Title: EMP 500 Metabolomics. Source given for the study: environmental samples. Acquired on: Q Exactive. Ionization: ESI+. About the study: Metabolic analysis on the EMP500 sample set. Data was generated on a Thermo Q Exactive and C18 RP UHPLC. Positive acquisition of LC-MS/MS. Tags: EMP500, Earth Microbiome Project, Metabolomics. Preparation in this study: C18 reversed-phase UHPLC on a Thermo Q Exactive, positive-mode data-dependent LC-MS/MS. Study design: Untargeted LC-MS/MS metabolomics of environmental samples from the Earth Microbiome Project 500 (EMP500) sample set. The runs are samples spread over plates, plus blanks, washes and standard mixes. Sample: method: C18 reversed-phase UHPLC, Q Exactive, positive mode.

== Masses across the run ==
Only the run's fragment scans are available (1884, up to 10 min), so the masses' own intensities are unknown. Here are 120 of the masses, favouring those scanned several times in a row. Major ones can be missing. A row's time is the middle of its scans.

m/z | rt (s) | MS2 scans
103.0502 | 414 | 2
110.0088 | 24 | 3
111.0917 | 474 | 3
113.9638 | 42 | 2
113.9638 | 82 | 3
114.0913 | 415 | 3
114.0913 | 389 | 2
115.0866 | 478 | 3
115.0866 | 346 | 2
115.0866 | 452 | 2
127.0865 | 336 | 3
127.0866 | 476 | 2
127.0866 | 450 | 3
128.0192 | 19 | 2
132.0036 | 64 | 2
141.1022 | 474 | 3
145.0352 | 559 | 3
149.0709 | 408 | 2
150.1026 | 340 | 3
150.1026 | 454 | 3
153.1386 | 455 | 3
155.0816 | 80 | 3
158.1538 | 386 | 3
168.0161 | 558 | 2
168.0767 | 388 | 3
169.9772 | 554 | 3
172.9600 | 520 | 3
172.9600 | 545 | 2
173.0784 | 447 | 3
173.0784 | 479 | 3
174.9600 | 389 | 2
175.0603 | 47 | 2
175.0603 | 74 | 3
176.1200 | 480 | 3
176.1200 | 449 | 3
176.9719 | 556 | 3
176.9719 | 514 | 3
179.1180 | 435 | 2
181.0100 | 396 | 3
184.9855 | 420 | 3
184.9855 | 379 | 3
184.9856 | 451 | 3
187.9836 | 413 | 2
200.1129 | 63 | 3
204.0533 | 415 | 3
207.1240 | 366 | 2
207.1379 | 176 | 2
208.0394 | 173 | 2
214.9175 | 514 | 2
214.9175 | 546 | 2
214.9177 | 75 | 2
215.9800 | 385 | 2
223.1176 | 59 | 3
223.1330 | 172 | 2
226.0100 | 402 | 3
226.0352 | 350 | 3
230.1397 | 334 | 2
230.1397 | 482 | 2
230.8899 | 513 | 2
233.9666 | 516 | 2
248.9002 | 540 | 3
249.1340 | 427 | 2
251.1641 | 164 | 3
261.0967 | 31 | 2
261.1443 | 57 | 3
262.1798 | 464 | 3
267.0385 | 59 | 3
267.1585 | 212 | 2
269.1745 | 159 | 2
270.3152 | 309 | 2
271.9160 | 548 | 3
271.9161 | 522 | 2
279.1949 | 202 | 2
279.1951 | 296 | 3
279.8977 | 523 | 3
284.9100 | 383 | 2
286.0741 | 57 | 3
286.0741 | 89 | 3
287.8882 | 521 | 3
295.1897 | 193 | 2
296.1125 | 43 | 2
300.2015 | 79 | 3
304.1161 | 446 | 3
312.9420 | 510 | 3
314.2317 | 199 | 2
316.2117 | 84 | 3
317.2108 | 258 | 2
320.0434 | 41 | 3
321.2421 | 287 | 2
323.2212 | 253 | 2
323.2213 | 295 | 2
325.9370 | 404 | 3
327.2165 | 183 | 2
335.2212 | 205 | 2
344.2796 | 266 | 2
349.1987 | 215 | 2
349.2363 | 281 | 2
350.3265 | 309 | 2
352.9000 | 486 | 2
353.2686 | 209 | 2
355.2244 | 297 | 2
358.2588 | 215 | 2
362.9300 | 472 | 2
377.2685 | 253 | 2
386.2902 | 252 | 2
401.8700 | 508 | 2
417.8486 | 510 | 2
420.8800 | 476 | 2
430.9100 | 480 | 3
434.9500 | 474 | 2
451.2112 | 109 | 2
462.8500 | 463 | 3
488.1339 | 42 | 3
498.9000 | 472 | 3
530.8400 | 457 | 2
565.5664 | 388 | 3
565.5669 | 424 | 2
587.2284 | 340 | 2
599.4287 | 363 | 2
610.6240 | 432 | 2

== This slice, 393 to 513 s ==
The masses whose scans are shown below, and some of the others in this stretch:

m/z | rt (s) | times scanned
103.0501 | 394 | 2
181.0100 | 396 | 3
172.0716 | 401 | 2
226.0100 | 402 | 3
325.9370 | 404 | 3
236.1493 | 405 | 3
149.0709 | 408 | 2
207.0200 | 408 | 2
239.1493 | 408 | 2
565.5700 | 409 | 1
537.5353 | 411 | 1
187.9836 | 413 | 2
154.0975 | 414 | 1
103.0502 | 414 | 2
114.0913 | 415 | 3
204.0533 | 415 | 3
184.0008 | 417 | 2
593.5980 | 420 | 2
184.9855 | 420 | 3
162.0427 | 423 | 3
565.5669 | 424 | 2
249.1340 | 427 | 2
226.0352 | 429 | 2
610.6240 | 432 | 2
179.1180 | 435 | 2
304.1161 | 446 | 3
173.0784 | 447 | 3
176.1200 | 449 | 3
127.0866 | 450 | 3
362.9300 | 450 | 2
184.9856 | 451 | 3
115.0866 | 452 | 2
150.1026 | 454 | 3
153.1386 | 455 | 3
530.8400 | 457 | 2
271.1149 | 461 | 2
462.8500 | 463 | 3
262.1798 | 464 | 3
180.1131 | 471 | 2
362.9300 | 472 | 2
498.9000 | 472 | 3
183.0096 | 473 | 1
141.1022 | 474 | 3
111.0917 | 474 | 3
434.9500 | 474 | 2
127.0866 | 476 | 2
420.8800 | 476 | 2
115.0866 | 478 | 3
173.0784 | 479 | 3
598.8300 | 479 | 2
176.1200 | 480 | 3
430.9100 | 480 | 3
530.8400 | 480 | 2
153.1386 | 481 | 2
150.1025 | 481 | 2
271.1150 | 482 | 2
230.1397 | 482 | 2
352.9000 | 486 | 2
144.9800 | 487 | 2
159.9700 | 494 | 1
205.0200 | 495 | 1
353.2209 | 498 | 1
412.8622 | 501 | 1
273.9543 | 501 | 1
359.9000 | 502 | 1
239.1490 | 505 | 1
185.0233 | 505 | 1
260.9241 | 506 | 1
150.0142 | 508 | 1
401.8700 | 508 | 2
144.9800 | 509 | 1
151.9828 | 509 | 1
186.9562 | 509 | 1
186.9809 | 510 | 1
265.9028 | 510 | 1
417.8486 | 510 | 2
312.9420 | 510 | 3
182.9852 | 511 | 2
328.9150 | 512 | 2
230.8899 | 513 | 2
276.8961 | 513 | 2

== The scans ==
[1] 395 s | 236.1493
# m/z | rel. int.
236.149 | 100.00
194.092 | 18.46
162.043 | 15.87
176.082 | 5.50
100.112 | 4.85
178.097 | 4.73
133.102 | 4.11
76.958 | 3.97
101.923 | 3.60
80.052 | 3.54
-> The ion is C10H22NO5+. This ion alone may not settle the call.

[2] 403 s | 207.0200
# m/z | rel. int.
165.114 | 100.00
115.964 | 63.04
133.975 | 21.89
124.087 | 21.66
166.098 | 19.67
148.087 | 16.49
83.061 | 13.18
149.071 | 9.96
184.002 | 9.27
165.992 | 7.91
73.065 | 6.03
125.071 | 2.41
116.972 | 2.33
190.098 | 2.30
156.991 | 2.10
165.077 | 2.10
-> No formula scored well. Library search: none.

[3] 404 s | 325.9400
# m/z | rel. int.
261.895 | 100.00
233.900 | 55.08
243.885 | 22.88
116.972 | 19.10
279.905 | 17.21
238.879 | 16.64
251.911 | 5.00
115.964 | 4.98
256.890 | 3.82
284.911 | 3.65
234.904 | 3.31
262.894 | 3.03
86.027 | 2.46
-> Reads as inorganic or metal-containing ion. (p = 0.80)

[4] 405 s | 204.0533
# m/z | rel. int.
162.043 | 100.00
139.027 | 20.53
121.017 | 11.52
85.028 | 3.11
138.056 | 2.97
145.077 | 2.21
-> Ion C8H11KN3O+, likely [M+K]+ of C8H11N3O; structure open. This ion alone may not settle the call. (p = 0.84).
Peaks:
- 162.043 C6H9KN3+
- 139.027 C4H8KN2O+
- 121.017 C4H6KN2+

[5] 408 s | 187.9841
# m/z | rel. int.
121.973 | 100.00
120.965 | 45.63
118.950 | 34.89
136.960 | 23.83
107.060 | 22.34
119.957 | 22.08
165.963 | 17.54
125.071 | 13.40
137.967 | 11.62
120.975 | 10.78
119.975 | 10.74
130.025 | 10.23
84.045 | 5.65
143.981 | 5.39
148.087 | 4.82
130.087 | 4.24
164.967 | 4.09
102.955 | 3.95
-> Reads as inorganic or metal-containing ion. (p = 0.80)

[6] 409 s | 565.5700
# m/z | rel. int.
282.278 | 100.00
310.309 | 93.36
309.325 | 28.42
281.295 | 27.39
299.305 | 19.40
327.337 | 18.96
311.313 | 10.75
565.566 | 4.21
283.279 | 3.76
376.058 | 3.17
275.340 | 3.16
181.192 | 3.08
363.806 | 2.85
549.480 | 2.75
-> Likely N-[2-(hexadecanoylamino)ethyl]octadecanamide, CCCCCCCCCCCCCCCCCC(=O)NCCNC(=O)CCCCCCCCCCCCCCC or a close isomer (C36H72N2O2, [M+H]+). (p = 0.73).
Peaks:
- 565.566 C36H73N2O2+ precursor
- 327.337 C20H43N2O+
- 310.309 C20H40NO+
- 309.325 C20H41N2+
- 299.305 C18H39N2O+
- 282.278 C18H36NO+
- 281.295 C18H37N2+

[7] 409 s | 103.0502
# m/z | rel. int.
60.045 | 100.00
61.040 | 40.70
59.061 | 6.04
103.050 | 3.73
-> [M+H]+ of C3H6N2O2, probably Acetylurea, CC(=O)NC(N)=O. (p = 0.80).
Peaks:
- 103.050 C3H7N2O2+ precursor
- 60.045 C2H6NO+
- 59.061 C2H7N2+
Chance of each structure for C3H6N2O2 [M+H]+:
- Acetylurea, CC(=O)NC(N)=O 0.80
- something else 0.20

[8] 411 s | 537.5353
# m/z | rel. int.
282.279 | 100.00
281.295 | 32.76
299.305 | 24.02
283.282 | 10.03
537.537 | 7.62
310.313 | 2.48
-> [M+H]+ of C34H68N2O2; a weak lead is N-[2-(hexadecanoylamino)ethyl]hexadecanamide, CCCCCCCCCCCCCCCC(=O)NCCNC(=O)CCCCCCCCCCCCCCC or something close to it. (p = 0.68).
Peaks:
- 537.537 C34H69N2O2+ precursor
- 299.305 C18H39N2O+
- 282.279 C18H36NO+
- 281.295 C18H37N2+

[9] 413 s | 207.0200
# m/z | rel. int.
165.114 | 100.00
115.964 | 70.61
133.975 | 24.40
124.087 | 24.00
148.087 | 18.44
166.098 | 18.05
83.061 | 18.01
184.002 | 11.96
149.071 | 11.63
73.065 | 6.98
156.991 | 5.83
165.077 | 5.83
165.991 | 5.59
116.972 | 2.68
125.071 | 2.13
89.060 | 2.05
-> No formula scored well. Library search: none.

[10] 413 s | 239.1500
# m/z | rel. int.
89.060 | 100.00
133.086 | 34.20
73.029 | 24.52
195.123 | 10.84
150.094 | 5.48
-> [M+H]+ of C10H22O6, probably pentaethylene glycol, OCCOCCOCCOCCOCCO. (p = 0.87).
Peaks:
- 195.123 C8H19O5+
- 133.086 C6H13O3+ (piece *CCOCCOCCO)
- 89.060 C4H9O2+ (piece *CCOCCO)
- 73.029 C3H5O2+
Chance of each structure for C10H22O6 [M+H]+:
- pentaethylene glycol, OCCOCCOCCOCCOCCO 0.87
- something else 0.13

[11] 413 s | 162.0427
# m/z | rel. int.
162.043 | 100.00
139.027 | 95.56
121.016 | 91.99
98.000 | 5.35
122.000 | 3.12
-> Reads as calcium adduct ion (CaC2H10N4O2+). (p = 0.67)

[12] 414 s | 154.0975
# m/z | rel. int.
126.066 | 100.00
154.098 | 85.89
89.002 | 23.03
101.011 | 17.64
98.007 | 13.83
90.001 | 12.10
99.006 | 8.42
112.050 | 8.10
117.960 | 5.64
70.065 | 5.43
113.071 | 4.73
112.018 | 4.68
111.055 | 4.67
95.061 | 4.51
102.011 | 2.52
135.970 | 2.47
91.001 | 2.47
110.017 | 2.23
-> Ion C7H12N3O+, likely [M+H]+ of C7H11N3O; structure open. (p = 0.80).
Peaks:
- 154.098 C7H12N3O+ precursor
- 126.066 C5H8N3O+
- 113.071 C5H9N2O+
- 112.050 C4H6N3O+
- 111.055 C5H7N2O+
- 95.061 C5H7N2+
- 70.065 C4H8N+

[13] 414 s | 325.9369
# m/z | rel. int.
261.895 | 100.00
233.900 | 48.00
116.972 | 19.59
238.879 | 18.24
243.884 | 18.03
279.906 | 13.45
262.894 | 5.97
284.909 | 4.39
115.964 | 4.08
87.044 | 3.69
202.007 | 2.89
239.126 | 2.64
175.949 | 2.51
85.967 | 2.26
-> Reads as inorganic or metal-containing ion. (p = 0.80)

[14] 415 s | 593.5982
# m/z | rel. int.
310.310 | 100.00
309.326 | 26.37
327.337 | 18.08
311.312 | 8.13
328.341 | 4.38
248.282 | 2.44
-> Likely CCCCCCCCCCCCCCCCCC(=O)NCCNC(=O)CCCCCCCCCCCCCCCCC or a close isomer (C38H76N2O2, [M+H]+). (p = 0.75).
Peaks:
- 327.337 C20H43N2O+
- 310.310 C20H40NO+
- 309.326 C20H41N2+

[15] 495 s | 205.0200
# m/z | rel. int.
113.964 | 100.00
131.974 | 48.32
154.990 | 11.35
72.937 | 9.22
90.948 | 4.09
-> Reads as inorganic or metal-containing ion. (p = 0.80)

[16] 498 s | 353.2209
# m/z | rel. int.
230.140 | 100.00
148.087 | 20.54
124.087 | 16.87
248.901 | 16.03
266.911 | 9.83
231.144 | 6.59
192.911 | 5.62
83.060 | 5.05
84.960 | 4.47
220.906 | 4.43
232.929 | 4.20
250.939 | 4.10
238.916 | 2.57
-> Small ions: 148.087 C8H10N3+, 83.060 C4H7N2+. No formula scored well. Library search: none.

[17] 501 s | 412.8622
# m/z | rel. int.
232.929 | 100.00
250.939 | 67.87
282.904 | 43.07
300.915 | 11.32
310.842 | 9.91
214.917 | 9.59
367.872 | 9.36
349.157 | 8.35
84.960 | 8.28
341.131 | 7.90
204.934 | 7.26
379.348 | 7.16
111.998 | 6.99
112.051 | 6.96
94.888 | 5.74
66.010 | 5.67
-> Reads as inorganic or metal-containing ion. (p = 0.80)

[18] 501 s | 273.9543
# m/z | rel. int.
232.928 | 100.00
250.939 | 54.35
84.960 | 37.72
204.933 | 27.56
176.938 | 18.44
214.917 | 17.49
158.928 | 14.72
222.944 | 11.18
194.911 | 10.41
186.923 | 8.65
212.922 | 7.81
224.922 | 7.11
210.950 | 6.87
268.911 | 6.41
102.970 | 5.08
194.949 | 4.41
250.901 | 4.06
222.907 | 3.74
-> Reads as inorganic or metal-containing ion. (p = 0.80)

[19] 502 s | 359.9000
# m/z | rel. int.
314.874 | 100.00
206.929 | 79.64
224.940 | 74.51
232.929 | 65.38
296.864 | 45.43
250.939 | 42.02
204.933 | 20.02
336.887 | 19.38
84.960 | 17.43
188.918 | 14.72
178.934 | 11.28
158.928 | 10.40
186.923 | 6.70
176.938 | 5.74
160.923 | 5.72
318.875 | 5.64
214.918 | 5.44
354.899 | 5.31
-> Reads as inorganic or metal-containing ion. (p = 0.65)

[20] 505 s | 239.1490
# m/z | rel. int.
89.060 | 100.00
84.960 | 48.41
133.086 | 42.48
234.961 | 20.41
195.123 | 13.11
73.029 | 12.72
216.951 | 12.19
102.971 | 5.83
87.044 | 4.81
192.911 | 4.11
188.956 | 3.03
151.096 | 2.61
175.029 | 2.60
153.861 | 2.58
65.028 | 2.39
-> Likely pentaethylene glycol, OCCOCCOCCOCCOCCO or a close isomer (C10H22O6, [M+H]+). (p = 0.83). Class: Organooxygen compounds.
Peaks:
- 195.123 C8H19O5+
- 133.086 C6H13O3+
- 89.060 C4H9O2+
- 87.044 C4H7O2+
- 73.029 C3H5O2+
Chance of each structure for C10H22O6 [M+H]+:
- pentaethylene glycol, OCCOCCOCCOCCOCCO 0.43
- something else 0.57

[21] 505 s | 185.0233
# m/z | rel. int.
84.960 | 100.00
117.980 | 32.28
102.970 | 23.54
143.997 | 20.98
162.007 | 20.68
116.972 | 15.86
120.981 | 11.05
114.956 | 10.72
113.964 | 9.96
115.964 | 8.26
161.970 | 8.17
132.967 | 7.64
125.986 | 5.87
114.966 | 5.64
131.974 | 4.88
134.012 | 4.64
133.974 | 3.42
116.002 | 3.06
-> Reads as inorganic or metal-containing ion. (p = 0.80)

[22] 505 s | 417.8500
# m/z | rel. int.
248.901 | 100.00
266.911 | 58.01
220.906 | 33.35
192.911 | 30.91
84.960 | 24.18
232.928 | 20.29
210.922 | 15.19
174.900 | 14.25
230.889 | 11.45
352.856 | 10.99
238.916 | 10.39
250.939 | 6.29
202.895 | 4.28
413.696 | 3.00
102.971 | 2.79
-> Reads as inorganic or metal-containing ion. (p = 0.80)

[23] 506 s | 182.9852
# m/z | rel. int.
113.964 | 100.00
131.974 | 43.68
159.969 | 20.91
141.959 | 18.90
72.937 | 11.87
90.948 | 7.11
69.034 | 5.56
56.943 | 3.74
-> Reads as inorganic or metal-containing ion. (p = 0.80)

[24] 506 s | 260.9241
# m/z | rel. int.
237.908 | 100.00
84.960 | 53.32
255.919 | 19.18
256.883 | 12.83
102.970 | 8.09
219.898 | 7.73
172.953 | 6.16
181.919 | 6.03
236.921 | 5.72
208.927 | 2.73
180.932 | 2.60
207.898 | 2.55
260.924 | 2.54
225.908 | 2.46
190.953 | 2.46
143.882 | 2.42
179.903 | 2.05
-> Reads as inorganic or metal-containing ion. (p = 0.80)

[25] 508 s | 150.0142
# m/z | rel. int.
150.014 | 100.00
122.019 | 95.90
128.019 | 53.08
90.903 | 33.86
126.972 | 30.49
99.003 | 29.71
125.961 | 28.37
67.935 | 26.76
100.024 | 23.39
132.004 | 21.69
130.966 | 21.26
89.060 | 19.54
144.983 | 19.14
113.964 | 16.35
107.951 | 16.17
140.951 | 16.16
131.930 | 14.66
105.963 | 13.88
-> Mass differences fit H2O to 132.004, CO to 122.019. No formula scored well. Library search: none.

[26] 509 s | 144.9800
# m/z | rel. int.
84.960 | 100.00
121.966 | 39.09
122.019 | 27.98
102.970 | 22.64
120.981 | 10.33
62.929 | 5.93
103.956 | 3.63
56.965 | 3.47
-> Reads as inorganic or metal-containing ion. (p = 0.80)

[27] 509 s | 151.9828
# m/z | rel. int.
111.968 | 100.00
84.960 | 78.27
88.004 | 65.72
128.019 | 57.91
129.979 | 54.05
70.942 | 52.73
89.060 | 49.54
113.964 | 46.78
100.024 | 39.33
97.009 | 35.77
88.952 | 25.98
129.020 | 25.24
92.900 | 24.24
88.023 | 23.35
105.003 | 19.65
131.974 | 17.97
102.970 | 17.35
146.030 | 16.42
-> Reads as inorganic or metal-containing ion. (p = 0.80)

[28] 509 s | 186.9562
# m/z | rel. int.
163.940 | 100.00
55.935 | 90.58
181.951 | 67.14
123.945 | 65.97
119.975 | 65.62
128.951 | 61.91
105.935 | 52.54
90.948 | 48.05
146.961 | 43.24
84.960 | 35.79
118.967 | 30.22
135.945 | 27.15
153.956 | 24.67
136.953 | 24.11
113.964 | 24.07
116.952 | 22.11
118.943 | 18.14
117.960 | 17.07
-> Reads as inorganic or metal-containing ion. (p = 0.80)

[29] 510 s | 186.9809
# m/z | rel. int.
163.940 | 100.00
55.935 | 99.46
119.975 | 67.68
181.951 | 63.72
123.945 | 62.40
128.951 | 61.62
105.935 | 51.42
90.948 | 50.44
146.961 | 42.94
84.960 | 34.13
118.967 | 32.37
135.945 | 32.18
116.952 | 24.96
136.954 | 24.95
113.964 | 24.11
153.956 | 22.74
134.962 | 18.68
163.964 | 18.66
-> Reads as inorganic or metal-containing ion. (p = 0.80)

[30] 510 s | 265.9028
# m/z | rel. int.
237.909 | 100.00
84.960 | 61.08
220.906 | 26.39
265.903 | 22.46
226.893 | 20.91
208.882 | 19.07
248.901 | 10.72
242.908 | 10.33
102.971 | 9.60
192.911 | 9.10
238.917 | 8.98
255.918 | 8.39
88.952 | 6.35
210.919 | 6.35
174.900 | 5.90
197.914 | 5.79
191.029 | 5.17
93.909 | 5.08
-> Reads as inorganic or metal-containing ion. (p = 0.80)

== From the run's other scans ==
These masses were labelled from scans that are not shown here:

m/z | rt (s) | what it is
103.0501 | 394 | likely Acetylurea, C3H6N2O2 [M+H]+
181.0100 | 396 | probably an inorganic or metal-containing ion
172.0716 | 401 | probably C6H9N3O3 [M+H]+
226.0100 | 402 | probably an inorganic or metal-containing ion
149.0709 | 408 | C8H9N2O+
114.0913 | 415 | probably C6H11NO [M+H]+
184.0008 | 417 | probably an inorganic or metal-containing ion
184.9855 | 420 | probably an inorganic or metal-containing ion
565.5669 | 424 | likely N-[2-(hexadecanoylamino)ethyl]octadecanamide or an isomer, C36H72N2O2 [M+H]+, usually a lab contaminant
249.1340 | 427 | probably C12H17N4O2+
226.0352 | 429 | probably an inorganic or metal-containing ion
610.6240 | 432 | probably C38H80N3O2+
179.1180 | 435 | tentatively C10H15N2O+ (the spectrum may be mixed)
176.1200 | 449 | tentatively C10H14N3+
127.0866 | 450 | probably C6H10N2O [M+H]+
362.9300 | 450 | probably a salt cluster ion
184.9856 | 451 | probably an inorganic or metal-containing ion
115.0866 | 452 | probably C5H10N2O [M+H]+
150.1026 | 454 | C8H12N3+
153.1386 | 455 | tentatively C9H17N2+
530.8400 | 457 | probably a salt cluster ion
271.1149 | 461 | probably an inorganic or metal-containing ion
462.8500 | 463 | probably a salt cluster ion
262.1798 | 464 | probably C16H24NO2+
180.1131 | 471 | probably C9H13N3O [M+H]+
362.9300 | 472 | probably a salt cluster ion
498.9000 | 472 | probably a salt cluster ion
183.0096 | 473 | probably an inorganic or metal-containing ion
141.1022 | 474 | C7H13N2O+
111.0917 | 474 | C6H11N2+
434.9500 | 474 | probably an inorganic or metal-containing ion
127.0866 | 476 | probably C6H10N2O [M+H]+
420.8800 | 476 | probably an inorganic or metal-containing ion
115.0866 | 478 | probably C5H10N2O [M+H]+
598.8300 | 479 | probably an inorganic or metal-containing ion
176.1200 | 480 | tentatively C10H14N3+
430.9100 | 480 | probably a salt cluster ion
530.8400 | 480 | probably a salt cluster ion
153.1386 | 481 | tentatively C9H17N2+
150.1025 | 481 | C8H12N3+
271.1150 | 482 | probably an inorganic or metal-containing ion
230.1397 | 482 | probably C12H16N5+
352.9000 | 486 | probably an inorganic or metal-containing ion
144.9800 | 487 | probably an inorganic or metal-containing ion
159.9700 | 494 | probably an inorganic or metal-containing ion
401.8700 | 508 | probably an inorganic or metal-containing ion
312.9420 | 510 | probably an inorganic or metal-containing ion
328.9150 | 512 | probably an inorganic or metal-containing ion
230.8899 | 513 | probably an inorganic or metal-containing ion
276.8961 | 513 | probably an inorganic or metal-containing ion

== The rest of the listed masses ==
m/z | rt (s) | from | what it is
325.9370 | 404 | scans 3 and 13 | probably an inorganic or metal-containing ion
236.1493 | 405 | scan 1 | probably C10H22NO5+
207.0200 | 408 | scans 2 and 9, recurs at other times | unlabelled (perhaps background, or a peak's tail)
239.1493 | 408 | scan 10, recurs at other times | likely pentaethylene glycol, C10H22O6 [M+H]+, usually a lab contaminant (perhaps background, or a peak's tail)
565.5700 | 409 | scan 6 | likely N-[2-(hexadecanoylamino)ethyl]octadecanamide or an isomer, C36H72N2O2 [M+H]+, usually a lab contaminant
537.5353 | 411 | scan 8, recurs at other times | tentatively N-[2-(hexadecanoylamino)ethyl]hexadecanamide or an isomer, C34H68N2O2 [M+H]+, usually a lab contaminant (perhaps background, or a peak's tail)
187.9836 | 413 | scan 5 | probably an inorganic or metal-containing ion
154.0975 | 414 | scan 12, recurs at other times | probably C7H11N3O [M+H]+ (perhaps background, or a peak's tail)
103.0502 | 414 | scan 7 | likely Acetylurea, C3H6N2O2 [M+H]+
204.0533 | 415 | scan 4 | probably C8H11N3O [M+K]+
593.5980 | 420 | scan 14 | likely CCCCCCCCCCCCCCCCCC(=O)NCCNC(=O)CCCCCCCCCCCCCCCCC or an isomer, C38H76N2O2 [M+H]+, usually a lab contaminant
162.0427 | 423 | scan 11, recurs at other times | probably a calcium adduct ion (perhaps background, or a peak's tail)
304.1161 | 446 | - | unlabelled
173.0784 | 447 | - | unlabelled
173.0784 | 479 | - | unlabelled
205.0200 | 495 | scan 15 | probably an inorganic or metal-containing ion
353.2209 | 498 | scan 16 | unlabelled
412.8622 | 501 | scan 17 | probably an inorganic or metal-containing ion
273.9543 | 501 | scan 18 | probably an inorganic or metal-containing ion
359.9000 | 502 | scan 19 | probably an inorganic or metal-containing ion
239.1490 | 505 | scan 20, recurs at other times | likely pentaethylene glycol or an isomer, C10H22O6 [M+H]+, usually a lab contaminant (perhaps background, or a peak's tail)
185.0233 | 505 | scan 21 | probably an inorganic or metal-containing ion
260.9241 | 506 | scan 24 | probably an inorganic or metal-containing ion
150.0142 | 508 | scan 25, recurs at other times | unlabelled (perhaps background, or a peak's tail)
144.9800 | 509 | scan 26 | probably an inorganic or metal-containing ion
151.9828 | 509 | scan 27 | probably an inorganic or metal-containing ion
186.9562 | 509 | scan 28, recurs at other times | probably an inorganic or metal-containing ion (perhaps background, or a peak's tail)
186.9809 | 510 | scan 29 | probably an inorganic or metal-containing ion
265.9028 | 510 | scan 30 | probably an inorganic or metal-containing ion
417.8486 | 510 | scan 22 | probably an inorganic or metal-containing ion
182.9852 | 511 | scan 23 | probably an inorganic or metal-containing ion